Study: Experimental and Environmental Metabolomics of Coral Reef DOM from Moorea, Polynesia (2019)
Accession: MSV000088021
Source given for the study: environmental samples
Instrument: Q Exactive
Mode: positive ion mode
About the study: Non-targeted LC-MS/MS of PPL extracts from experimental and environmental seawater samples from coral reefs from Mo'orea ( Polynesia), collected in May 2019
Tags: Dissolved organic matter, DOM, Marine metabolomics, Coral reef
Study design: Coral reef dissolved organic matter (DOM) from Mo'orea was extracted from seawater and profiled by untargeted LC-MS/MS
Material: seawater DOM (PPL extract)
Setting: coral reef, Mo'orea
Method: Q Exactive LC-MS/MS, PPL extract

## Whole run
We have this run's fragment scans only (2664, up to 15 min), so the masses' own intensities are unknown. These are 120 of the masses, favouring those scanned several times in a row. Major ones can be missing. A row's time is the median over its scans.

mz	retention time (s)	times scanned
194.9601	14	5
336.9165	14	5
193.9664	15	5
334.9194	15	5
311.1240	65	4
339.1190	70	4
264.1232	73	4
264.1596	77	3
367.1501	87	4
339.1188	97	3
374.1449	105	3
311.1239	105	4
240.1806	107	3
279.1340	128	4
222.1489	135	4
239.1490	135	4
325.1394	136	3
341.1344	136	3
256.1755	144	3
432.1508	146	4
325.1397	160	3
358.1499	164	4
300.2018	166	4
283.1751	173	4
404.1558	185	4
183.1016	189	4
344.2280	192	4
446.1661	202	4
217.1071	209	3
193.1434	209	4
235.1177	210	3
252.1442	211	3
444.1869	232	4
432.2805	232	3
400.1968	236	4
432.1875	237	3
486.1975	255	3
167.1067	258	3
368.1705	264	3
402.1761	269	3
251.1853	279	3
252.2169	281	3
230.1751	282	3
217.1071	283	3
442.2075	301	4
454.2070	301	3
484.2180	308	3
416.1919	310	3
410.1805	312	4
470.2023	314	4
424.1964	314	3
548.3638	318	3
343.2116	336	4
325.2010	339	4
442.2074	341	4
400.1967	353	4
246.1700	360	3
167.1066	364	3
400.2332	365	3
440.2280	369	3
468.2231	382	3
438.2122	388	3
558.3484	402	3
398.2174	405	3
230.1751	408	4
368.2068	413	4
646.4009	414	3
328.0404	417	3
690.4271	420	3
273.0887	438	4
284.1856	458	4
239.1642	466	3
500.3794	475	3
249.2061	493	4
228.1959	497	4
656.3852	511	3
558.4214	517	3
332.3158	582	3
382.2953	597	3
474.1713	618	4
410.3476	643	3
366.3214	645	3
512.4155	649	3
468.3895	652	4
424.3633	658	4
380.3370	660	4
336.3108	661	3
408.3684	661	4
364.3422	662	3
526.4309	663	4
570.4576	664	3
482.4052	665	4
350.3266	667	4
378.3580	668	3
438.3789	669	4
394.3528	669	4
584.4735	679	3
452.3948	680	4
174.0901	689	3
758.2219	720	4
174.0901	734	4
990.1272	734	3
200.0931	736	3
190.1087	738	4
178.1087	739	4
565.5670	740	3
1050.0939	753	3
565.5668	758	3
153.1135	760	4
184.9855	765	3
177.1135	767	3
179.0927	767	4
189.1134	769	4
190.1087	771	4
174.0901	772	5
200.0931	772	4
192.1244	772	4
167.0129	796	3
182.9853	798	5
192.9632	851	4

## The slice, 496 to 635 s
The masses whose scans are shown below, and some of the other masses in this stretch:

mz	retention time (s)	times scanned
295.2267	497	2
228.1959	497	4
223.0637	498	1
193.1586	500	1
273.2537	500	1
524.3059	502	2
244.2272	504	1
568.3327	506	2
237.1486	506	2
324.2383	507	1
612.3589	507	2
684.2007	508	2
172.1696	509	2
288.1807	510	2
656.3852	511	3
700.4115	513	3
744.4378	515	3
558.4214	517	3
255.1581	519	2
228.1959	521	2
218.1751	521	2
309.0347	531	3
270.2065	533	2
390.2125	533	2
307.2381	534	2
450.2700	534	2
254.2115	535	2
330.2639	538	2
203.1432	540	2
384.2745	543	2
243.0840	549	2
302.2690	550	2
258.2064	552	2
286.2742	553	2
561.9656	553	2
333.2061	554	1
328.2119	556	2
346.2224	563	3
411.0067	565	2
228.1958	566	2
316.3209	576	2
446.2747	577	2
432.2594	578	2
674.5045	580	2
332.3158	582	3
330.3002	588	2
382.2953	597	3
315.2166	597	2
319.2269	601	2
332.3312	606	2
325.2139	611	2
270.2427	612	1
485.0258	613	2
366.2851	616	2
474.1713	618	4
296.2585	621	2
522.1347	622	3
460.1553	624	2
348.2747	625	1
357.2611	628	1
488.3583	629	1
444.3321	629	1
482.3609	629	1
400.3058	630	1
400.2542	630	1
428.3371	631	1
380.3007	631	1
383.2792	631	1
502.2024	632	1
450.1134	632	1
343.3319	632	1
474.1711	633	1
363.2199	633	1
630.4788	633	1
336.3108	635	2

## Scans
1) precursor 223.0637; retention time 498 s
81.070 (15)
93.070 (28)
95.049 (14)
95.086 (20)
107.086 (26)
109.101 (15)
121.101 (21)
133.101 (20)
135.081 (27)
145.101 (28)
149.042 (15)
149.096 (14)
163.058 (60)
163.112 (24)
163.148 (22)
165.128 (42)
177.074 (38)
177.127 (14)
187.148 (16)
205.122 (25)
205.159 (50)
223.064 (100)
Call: Fragments with one fitting formula: 135.081 C9H11O+, 107.086 C8H11+, 95.086 C7H11+, 95.049 C6H7O+, 93.070 C7H9+, 81.070 C6H9+. No formula scored well. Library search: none.

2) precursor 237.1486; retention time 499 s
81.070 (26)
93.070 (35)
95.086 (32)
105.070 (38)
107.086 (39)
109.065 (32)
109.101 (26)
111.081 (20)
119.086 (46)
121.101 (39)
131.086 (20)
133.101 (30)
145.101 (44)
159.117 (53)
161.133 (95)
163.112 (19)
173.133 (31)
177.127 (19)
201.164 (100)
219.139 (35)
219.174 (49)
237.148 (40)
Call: Composition C14H21O3+; not identified further. Confidence 1.00.
Annotated peaks:
- m/z 237.148 C14H21O3+ precursor
- m/z 219.139 C14H19O2+
- m/z 177.127 C12H17O+
- m/z 173.133 C13H17+
- m/z 163.112 C11H15O+
- m/z 161.133 C12H17+
- m/z 159.117 C12H15+
- m/z 145.101 C11H13+
- m/z 133.101 C10H13+
- m/z 131.086 C10H11+
- m/z 121.101 C9H13+
- m/z 119.086 C9H11+
- m/z 111.081 C7H11O+
- m/z 109.101 C8H13+
- m/z 109.065 C7H9O+
- m/z 107.086 C8H11+
- m/z 105.070 C8H9+
- m/z 95.086 C7H11+
- m/z 93.070 C7H9+
- m/z 81.070 C6H9+

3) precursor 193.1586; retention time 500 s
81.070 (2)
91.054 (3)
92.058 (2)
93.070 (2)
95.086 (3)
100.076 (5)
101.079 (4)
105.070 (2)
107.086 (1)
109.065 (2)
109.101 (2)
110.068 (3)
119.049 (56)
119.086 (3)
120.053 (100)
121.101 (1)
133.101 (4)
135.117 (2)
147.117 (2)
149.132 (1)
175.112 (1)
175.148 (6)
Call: Composition C13H21O+; not identified further. May be an in-source fragment. Some main peaks are unassigned, so the spectrum may be mixed.

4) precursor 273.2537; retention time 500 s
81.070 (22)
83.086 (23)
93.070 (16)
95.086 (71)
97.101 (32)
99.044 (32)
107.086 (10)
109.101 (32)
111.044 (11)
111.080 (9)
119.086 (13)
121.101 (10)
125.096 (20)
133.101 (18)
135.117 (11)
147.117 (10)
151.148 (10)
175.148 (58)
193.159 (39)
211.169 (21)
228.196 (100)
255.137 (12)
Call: Mass differences fit C2H7N to 228.196. Fragments with one fitting formula: 151.148 C11H19+, 109.101 C8H13+, 97.101 C7H13+, 95.086 C7H11+, 83.086 C6H11+, 81.070 C6H9+. Formula candidates: C15H33N2O2+, score 0.24. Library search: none.

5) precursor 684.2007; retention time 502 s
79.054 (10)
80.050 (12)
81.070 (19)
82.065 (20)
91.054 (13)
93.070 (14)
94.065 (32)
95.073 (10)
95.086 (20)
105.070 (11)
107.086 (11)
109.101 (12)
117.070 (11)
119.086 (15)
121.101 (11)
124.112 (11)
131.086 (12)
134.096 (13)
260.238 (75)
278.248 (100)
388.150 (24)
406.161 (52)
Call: Fragments with one fitting formula: 134.096 C9H12N+, 131.086 C10H11+, 124.112 C8H14N+, 121.101 C9H13+, 119.086 C9H11+, 117.070 C9H9+, 109.101 C8H13+, 107.086 C8H11+, 105.070 C8H9+, 95.086 C7H11+, 94.065 C6H8N+, 93.070 C7H9+, 91.054 C7H7+, 82.065 C5H8N+, 81.070 C6H9+, 80.050 C5H6N+, 79.054 C6H7+. No formula scored well. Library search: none.

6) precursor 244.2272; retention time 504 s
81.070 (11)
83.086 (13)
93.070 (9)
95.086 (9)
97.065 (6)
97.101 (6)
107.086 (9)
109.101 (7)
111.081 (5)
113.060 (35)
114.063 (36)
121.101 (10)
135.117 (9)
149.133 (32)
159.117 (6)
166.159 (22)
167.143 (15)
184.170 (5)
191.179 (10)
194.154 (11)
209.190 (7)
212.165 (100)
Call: Composition C14H30NO2+; not identified further. Some main peaks are unassigned, so the spectrum may be mixed.

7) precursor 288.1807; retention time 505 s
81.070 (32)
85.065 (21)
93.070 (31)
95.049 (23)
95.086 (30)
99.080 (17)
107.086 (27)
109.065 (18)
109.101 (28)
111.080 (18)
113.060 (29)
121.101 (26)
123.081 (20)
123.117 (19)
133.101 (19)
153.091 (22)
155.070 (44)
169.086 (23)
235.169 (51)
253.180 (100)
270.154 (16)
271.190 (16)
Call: Ion formula probably C14H26NO5+. Confidence 0.52.
Annotated peaks:
- m/z 169.086 C9H13O3+
- m/z 155.070 C8H11O3+
- m/z 153.091 C9H13O2+
- m/z 133.101 C10H13+
- m/z 123.117 C9H15+
- m/z 123.081 C8H11O+
- m/z 121.101 C9H13+
- m/z 113.060 C6H9O2+
- m/z 111.080 C7H11O+
- m/z 109.101 C8H13+
- m/z 109.065 C7H9O+
- m/z 107.086 C8H11+
- m/z 99.080 C6H11O+
- m/z 95.086 C7H11+
- m/z 95.049 C6H7O+
- m/z 93.070 C7H9+
- m/z 85.065 C5H9O+
- m/z 81.070 C6H9+

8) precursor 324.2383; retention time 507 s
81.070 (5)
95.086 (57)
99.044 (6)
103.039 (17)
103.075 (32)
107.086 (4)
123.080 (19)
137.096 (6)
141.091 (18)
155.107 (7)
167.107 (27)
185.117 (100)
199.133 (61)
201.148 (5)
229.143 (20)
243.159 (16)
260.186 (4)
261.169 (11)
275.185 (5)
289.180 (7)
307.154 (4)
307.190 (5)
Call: C15H34NO6+; most likely C15H30O6 as [M+NH4]+. No structure assigned. Confidence 0.90.
Annotated peaks:
- m/z 275.185 C14H27O5+
- m/z 261.169 C13H25O5+
- m/z 260.186 C13H26NO4+
- m/z 243.159 C13H23O4+
- m/z 229.143 C12H21O4+
- m/z 167.107 C10H15O2+
- m/z 155.107 C9H15O2+
- m/z 141.091 C8H13O2+
- m/z 137.096 C9H13O+
- m/z 123.080 C8H11O+
- m/z 107.086 C8H11+
- m/z 103.075 C5H11O2+
- m/z 103.039 C4H7O3+
- m/z 99.044 C5H7O2+
- m/z 95.086 C7H11+
- m/z 81.070 C6H9+

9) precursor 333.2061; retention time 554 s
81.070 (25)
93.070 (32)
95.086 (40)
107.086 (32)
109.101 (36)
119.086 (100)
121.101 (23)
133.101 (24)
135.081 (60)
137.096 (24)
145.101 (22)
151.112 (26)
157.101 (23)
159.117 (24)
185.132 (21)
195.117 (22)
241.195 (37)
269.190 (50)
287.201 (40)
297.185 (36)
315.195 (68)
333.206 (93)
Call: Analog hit: a known compound | C=C1CCC2C(C)(C(=O)O)CCCC2(C)C1CCC(=CCO)CO | [M+H-H2O]+ | delta +13.9793 | +O -H2. (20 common, 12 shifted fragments) Ion formula C20H29O4+. The formula is firmer than the structure.
Annotated peaks:
- m/z 333.206 C20H29O4+ precursor
- m/z 315.195 C20H27O3+
- m/z 297.185 C20H25O2+
- m/z 287.201 C19H27O2+
- m/z 269.190 C19H25O+
- m/z 185.132 C14H17+
- m/z 159.117 C12H15+
- m/z 157.101 C12H13+
- m/z 151.112 C10H15O+
- m/z 145.101 C11H13+
- m/z 137.096 C9H13O+
- m/z 135.081 C9H11O+
- m/z 133.101 C10H13+
- m/z 121.101 C9H13+
- m/z 119.086 C9H11+
- m/z 109.101 C8H13+
- m/z 107.086 C8H11+
- m/z 95.086 C7H11+
- m/z 93.070 C7H9+
- m/z 81.070 C6H9+

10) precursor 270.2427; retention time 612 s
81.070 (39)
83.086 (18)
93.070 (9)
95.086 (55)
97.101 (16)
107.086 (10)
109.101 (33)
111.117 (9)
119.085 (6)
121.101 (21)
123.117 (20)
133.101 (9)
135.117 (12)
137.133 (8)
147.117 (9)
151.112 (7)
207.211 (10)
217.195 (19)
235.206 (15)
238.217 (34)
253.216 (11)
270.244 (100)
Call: Composition C16H32NO2+; not identified further. Confidence 1.00.
Annotated peaks:
- m/z 270.244 C16H32NO2+ precursor
- m/z 253.216 C16H29O2+
- m/z 238.217 C15H28NO+
- m/z 235.206 C16H27O+
- m/z 217.195 C16H25+
- m/z 207.211 C15H27+
- m/z 147.117 C11H15+
- m/z 137.133 C10H17+
- m/z 135.117 C10H15+
- m/z 133.101 C10H13+
- m/z 123.117 C9H15+
- m/z 121.101 C9H13+
- m/z 119.085 C9H11+
- m/z 111.117 C8H15+
- m/z 109.101 C8H13+
- m/z 107.086 C8H11+
- m/z 97.101 C7H13+
- m/z 95.086 C7H11+
- m/z 93.070 C7H9+
- m/z 83.086 C6H11+
- m/z 81.070 C6H9+

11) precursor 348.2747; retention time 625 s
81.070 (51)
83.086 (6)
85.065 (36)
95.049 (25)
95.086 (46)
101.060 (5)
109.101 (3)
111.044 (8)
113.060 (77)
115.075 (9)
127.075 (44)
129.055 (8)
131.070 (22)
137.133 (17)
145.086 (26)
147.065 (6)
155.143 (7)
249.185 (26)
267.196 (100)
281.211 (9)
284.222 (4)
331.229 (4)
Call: C18H38NO5+; most likely C18H34O5 as [M+NH4]+. No structure assigned. Confidence 0.94.
Annotated peaks:
- m/z 284.222 C16H30NO3+
- m/z 281.211 C17H29O3+
- m/z 267.196 C16H27O3+
- m/z 249.185 C16H25O2+
- m/z 155.143 C10H19O+
- m/z 147.065 C6H11O4+
- m/z 145.086 C7H13O3+
- m/z 137.133 C10H17+
- m/z 131.070 C6H11O3+
- m/z 129.055 C6H9O3+
- m/z 127.075 C7H11O2+
- m/z 115.075 C6H11O2+
- m/z 113.060 C6H9O2+
- m/z 111.044 C6H7O2+
- m/z 101.060 C5H9O2+
- m/z 95.086 C7H11+
- m/z 95.049 C6H7O+
- m/z 85.065 C5H9O+
- m/z 83.086 C6H11+
- m/z 81.070 C6H9+

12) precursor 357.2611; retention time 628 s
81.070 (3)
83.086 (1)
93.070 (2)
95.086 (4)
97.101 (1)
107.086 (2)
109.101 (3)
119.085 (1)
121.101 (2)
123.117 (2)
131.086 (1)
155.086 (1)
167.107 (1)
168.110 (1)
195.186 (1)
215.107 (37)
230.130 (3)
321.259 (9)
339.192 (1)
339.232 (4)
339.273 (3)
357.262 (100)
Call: Ion formula probably C18H38NaO5+. Another ion of the same compound would help confirm this.

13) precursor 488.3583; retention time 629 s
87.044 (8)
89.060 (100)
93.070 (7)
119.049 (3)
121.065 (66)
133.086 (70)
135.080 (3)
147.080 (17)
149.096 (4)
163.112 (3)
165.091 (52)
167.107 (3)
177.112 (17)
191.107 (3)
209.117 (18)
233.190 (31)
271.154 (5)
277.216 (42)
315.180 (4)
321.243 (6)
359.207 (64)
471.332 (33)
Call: Likely CC(C)(C)CC(C)(C)c1ccc(OCCOCCOCCOCCOCCOCCO)cc1 (C26H46O7, [M+NH4]+). Confidence 0.78. Likely class: Benzene and substituted derivatives.
Annotated peaks:
- m/z 471.332 C26H47O7+
- m/z 359.207 C18H31O7+ from *c1ccc(OCCOCCOCCOCCOCCOCCO)cc1
- m/z 315.180 C16H27O6+
- m/z 271.154 C14H23O5+
- m/z 233.190 C16H25O+ from *CCOc1ccc(C(C)(C)CC(C)(C)C)cc1
- m/z 209.117 C12H17O3+
- m/z 165.091 C10H13O2+
- m/z 149.096 C10H13O+
- m/z 147.080 C10H11O+
- m/z 121.065 C8H9O+
- m/z 93.070 C7H9+
- m/z 87.044 C4H7O2+
Ranked candidates for C26H46O7 [M+NH4]+:
- 0.78 CC(C)(C)CC(C)(C)c1ccc(OCCOCCOCCOCCOCCOCCO)cc1
- 0.22 none of these

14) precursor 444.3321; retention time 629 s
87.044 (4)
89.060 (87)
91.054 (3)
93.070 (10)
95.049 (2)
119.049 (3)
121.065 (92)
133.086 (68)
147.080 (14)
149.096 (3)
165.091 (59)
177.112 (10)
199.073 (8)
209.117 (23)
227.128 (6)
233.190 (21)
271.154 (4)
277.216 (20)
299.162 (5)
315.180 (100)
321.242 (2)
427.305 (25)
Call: Likely CC(C)(C)CC(C)(C)c1ccc(OCCOCCOCCOCCOCCO)cc1 (C24H42O6, [M+NH4]+). Confidence 0.76. Likely class: Benzene and substituted derivatives.
Annotated peaks:
- m/z 427.305 C24H43O6+
- m/z 315.180 C16H27O6+ from *c1ccc(OCCOCCOCCOCCOCCO)cc1
- m/z 233.190 C16H25O+ from *CCOc1ccc(C(C)(C)CC(C)(C)C)cc1
- m/z 227.128 C12H19O4+
- m/z 209.117 C12H17O3+
- m/z 165.091 C10H13O2+
- m/z 147.080 C10H11O+
- m/z 121.065 C8H9O+
- m/z 93.070 C7H9+
- m/z 87.044 C4H7O2+
Ranked candidates for C24H42O6 [M+NH4]+:
- 0.76 CC(C)(C)CC(C)(C)c1ccc(OCCOCCOCCOCCOCCO)cc1
- 0.24 none of these

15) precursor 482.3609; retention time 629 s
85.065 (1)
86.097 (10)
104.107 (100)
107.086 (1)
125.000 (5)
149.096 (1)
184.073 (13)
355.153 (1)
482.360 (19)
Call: Likely the lipid LPC O-16:0 (C24H52NO6P, [M+H]+). Confidence 0.84.
Annotated peaks:
- m/z 482.360 C24H53NO6P+ precursor
- m/z 184.073 C5H15NO4P+
- m/z 125.000 C2H6O4P+
- m/z 104.107 C5H14NO+
- m/z 86.097 C5H12N+

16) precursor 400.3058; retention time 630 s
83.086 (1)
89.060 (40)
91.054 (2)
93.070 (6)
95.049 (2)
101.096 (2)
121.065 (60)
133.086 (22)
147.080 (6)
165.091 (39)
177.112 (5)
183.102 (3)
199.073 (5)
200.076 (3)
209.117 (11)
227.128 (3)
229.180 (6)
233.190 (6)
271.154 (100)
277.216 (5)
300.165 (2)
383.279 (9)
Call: [M+NH4]+ of C22H38O5; a weak lead is Triton X-45(n=4), CC(C)(C)CC(C)(C)c1ccc(OCCOCCOCCOCCO)cc1 or something close to it. Confidence 0.51.
Annotated peaks:
- m/z 383.279 C22H39O5+
- m/z 271.154 C14H23O5+
- m/z 229.180 C13H25O3+
- m/z 209.117 C12H17O3+
- m/z 165.091 C10H13O2+
- m/z 147.080 C10H11O+
- m/z 121.065 C8H9O+
- m/z 93.070 C7H9+
Ranked candidates for C22H38O5 [M+NH4]+:
- 0.35 Triton X-45(n=4), CC(C)(C)CC(C)(C)c1ccc(OCCOCCOCCOCCO)cc1
- 0.65 none of these

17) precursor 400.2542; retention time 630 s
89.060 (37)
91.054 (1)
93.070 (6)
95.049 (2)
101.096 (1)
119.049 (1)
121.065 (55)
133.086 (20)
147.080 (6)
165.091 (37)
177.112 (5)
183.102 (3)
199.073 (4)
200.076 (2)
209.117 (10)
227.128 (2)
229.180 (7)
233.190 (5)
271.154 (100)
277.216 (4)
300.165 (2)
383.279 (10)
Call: Ion formula probably C18H40O7P+. What was isolated is the M+1 isotope of that ion. Confidence 0.80.

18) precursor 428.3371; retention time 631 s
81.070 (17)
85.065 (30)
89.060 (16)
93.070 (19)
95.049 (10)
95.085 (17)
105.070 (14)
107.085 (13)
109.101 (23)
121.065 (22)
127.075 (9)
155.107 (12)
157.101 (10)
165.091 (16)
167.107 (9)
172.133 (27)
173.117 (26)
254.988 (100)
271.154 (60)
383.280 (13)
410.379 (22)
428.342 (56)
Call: Mass differences fit C2H7N to 383.280. Fragments with one fitting formula: 173.117 C9H17O3+, 172.133 C9H18NO2+, 167.107 C10H15O2+, 165.091 C10H13O2+, 157.101 C12H13+, 155.107 C9H15O2+, 127.075 C7H11O2+, 121.065 C8H9O+, 109.101 C8H13+, 107.085 C8H11+, 105.070 C8H9+, 95.085 C7H11+, 95.049 C6H7O+, 93.070 C7H9+, 89.060 C4H9O2+, 85.065 C5H9O+, 81.070 C6H9+. Commonly read as 89.060 (polyethylene glycol unit), though other structures fit. No formula scored well. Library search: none.

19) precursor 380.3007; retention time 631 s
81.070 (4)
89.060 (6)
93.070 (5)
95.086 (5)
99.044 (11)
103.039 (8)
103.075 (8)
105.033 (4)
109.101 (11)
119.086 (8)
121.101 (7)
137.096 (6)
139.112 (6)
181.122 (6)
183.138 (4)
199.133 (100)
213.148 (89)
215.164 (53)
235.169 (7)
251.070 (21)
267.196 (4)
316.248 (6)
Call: C19H42NO6+; most likely C19H38O6 as [M+NH4]+. No structure assigned. Some main peaks are unassigned, so the spectrum may be mixed.

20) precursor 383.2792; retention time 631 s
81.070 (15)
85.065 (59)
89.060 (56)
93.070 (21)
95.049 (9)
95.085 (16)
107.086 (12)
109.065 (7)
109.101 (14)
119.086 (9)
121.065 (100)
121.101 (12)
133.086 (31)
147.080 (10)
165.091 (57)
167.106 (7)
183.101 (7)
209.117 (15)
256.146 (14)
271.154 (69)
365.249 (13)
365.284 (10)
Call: Appears at about the same time as scan 16, and together they fit one molecule, C22H38O5, as [M+NH4]+ there and [M+H]+ here. [M+H]+ of C22H38O5; a weak lead is Triton X-45(n=4), CC(C)(C)CC(C)(C)c1ccc(OCCOCCOCCOCCO)cc1 or something close to it. Confidence 0.51.
Annotated peaks:
- m/z 271.154 C14H23O5+
- m/z 209.117 C12H17O3+
- m/z 183.101 C10H15O3+
- m/z 167.106 C10H15O2+
- m/z 165.091 C10H13O2+
- m/z 147.080 C10H11O+
- m/z 121.101 C9H13+
- m/z 121.065 C8H9O+
- m/z 119.086 C9H11+
- m/z 109.101 C8H13+
- m/z 109.065 C7H9O+
- m/z 107.086 C8H11+
- m/z 95.085 C7H11+
- m/z 95.049 C6H7O+
- m/z 93.070 C7H9+
- m/z 85.065 C5H9O+
- m/z 81.070 C6H9+
Ranked candidates for C22H38O5 [M+H]+:
- 0.29 Triton X-45(n=4), CC(C)(C)CC(C)(C)c1ccc(OCCOCCOCCOCCO)cc1
- 0.71 none of these

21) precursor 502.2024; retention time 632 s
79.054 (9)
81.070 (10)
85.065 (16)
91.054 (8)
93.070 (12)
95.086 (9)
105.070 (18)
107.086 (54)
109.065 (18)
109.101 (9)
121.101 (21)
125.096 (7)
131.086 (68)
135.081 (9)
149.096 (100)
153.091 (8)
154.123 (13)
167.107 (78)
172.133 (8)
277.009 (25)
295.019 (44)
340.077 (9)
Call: Fragments with one fitting formula: 172.133 C9H18NO2+, 167.107 C10H15O2+, 154.123 C9H16NO+, 153.091 C9H13O2+, 149.096 C10H13O+, 135.081 C9H11O+, 131.086 C10H11+, 125.096 C8H13O+, 121.101 C9H13+, 109.101 C8H13+, 109.065 C7H9O+, 107.086 C8H11+, 105.070 C8H9+, 95.086 C7H11+, 93.070 C7H9+, 91.054 C7H7+, 85.065 C5H9O+, 81.070 C6H9+, 79.054 C6H7+. No formula scored well. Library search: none.

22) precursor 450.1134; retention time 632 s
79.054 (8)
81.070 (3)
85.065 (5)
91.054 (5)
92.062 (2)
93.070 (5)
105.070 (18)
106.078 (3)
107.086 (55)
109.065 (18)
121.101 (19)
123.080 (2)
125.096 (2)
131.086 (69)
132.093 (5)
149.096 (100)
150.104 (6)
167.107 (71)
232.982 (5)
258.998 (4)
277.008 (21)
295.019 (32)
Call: Fragments with one fitting formula: 167.107 C10H15O2+, 149.096 C10H13O+, 131.086 C10H11+, 121.101 C9H13+, 109.065 C7H9O+, 107.086 C8H11+, 105.070 C8H9+, 93.070 C7H9+, 91.054 C7H7+, 85.065 C5H9O+, 79.054 C6H7+. Formula candidates: C28H17FNO4+, score 0.16; C22H25ClNO5S+, score 0.09. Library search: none.

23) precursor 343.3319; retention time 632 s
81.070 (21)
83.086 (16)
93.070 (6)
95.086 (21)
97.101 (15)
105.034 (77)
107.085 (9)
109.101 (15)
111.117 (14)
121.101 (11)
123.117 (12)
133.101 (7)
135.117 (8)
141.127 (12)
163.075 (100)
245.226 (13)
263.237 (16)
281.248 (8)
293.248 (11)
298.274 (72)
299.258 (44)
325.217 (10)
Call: Mass differences fit C2H7N to 298.274. Fragments with one fitting formula: 141.127 C9H17O+, 135.117 C10H15+, 133.101 C10H13+, 123.117 C9H15+, 121.101 C9H13+, 111.117 C8H15+, 109.101 C8H13+, 107.085 C8H11+, 97.101 C7H13+, 95.086 C7H11+, 93.070 C7H9+, 83.086 C6H11+, 81.070 C6H9+. Formula candidates: C20H43N2O2+, score 0.29. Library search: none.

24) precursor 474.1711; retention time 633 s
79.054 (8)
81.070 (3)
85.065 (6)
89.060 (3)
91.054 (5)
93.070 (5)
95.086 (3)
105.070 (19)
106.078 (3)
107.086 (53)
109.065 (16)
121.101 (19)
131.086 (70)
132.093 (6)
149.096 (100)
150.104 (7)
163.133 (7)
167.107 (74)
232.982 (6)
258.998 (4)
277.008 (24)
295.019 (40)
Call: Fragments with one fitting formula: 167.107 C10H15O2+, 163.133 C8H19O3+, 149.096 C10H13O+, 131.086 C10H11+, 121.101 C9H13+, 109.065 C7H9O+, 107.086 C8H11+, 105.070 C8H9+, 93.070 C7H9+, 91.054 C7H7+, 85.065 C5H9O+, 79.054 C6H7+. No formula scored well. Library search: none.

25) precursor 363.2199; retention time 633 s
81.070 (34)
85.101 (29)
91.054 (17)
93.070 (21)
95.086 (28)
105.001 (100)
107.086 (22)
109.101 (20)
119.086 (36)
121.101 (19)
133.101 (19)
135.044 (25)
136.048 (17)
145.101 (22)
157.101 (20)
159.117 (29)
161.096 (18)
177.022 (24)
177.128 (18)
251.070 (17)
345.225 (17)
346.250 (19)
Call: Ion formula probably C18H35O5S+. The call may need more than this one scan. Confidence 0.65.
Annotated peaks:
- m/z 177.128 C12H17O+
- m/z 177.022 C6H9O4S+
- m/z 161.096 C11H13O+
- m/z 159.117 C12H15+
- m/z 157.101 C12H13+
- m/z 145.101 C11H13+
- m/z 135.044 C8H7O2+
- m/z 133.101 C10H13+
- m/z 121.101 C9H13+
- m/z 119.086 C9H11+
- m/z 109.101 C8H13+
- m/z 107.086 C8H11+
- m/z 105.001 C3H5O2S+
- m/z 95.086 C7H11+
- m/z 93.070 C7H9+
- m/z 91.054 C7H7+
- m/z 85.101 C6H13+
- m/z 81.070 C6H9+

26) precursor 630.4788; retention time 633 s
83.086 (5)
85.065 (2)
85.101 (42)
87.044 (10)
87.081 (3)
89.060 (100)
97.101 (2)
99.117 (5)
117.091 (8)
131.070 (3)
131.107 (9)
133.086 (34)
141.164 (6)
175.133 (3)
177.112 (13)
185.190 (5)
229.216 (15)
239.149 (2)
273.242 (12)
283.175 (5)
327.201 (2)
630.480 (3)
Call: [M+NH4]+ of C31H64O11; a weak lead is CCCCCCCCCCCOCCOCCOCCOCCOCCOCCOCCOCCOCCOCCO or something close to it. Confidence 0.52. Likely class: Organooxygen compounds.
Annotated peaks:
- m/z 630.480 C31H68NO11+ precursor
- m/z 283.175 C12H27O7+
- m/z 273.242 C16H33O3+
- m/z 229.216 C14H29O2+
- m/z 185.190 C12H25O+
- m/z 177.112 C8H17O4+
- m/z 141.164 C10H21+
- m/z 133.086 C6H13O3+
- m/z 131.107 C7H15O2+
- m/z 117.091 C6H13O2+
- m/z 99.117 C7H15+
- m/z 89.060 C4H9O2+
- m/z 87.044 C4H7O2+
- m/z 85.101 C6H13+
- m/z 83.086 C6H11+

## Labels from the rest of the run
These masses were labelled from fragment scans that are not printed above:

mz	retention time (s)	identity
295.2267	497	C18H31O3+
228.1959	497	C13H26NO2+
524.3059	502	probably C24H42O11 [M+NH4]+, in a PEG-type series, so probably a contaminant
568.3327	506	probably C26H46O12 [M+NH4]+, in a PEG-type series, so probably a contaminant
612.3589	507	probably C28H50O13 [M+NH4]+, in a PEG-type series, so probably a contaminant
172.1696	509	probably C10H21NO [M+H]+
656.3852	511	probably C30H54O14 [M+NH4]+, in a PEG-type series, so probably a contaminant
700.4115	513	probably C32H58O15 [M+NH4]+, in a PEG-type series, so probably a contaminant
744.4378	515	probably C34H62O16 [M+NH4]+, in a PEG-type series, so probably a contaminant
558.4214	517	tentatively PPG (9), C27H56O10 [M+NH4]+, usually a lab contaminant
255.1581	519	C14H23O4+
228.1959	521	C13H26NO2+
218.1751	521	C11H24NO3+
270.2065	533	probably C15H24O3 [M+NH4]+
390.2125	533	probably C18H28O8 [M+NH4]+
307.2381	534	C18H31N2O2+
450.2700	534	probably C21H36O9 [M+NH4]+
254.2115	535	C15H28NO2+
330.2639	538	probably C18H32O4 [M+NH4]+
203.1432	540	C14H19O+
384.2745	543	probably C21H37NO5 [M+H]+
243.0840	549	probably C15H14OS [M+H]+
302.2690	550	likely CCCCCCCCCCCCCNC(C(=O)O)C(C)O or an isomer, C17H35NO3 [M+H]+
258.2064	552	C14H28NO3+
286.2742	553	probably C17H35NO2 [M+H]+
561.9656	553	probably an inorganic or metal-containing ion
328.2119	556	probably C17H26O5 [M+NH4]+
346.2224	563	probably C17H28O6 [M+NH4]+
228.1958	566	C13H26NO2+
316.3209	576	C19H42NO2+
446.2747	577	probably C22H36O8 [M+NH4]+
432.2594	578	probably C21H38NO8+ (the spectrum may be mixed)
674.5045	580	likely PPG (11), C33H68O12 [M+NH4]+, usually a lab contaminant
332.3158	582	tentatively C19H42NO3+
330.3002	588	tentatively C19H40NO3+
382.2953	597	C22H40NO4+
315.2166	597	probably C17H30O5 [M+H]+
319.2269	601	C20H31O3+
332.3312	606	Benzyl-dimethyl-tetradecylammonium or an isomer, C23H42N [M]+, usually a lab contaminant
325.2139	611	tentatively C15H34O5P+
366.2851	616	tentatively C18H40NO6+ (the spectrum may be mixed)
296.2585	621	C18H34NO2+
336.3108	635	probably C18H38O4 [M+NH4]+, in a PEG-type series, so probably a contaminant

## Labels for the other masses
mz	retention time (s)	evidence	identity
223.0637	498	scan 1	unassigned
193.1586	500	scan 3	probably C13H21O+ (the spectrum may be mixed)
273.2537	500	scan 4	unassigned
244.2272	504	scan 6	probably C14H30NO2+ (the spectrum may be mixed)
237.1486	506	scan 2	C14H21O3+
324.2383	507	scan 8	probably C15H30O6 [M+NH4]+
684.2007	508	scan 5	unassigned
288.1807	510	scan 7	tentatively C14H26NO5+
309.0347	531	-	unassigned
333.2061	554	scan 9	C20H29O4+
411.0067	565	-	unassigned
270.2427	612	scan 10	C16H32NO2+
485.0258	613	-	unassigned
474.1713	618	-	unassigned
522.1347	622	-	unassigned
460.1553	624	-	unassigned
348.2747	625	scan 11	probably C18H34O5 [M+NH4]+
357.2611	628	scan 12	tentatively C18H38NaO5+
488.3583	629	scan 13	likely CC(C)(C)CC(C)(C)c1ccc(OCCOCCOCCOCCOCCOCCO)cc1, C26H46O7 [M+NH4]+, usually a lab contaminant
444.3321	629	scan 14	likely CC(C)(C)CC(C)(C)c1ccc(OCCOCCOCCOCCOCCO)cc1, C24H42O6 [M+NH4]+, usually a lab contaminant
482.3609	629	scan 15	likely LPC O-16:0, C24H52NO6P [M+H]+
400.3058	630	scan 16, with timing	probably [M+NH4]+ of the molecule that gives 383.2792 (tentatively Triton X-45(n=4) or an isomer), usually a lab contaminant
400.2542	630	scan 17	perhaps an isotope peak of C18H40O7P+
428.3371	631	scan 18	unassigned
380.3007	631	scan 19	probably C19H38O6 [M+NH4]+ (the spectrum may be mixed)
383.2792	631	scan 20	tentatively Triton X-45(n=4) or an isomer, C22H38O5 [M+H]+, usually a lab contaminant
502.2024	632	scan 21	unassigned
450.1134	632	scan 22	unassigned
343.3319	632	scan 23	unassigned
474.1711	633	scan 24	unassigned
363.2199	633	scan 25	tentatively C18H35O5S+
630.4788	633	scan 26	tentatively CCCCCCCCCCCOCCOCCOCCOCCOCCOCCOCCOCCOCCOCCO or an isomer, C31H64O11 [M+NH4]+, usually a lab contaminant

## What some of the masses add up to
- At 631 s, 2 masses probably come from one molecule, tentatively Triton X-45(n=4) or an isomer (C22H38O5), usually a lab contaminant: 383.2792 [M+H]+ and 400.3058 [M+NH4]+.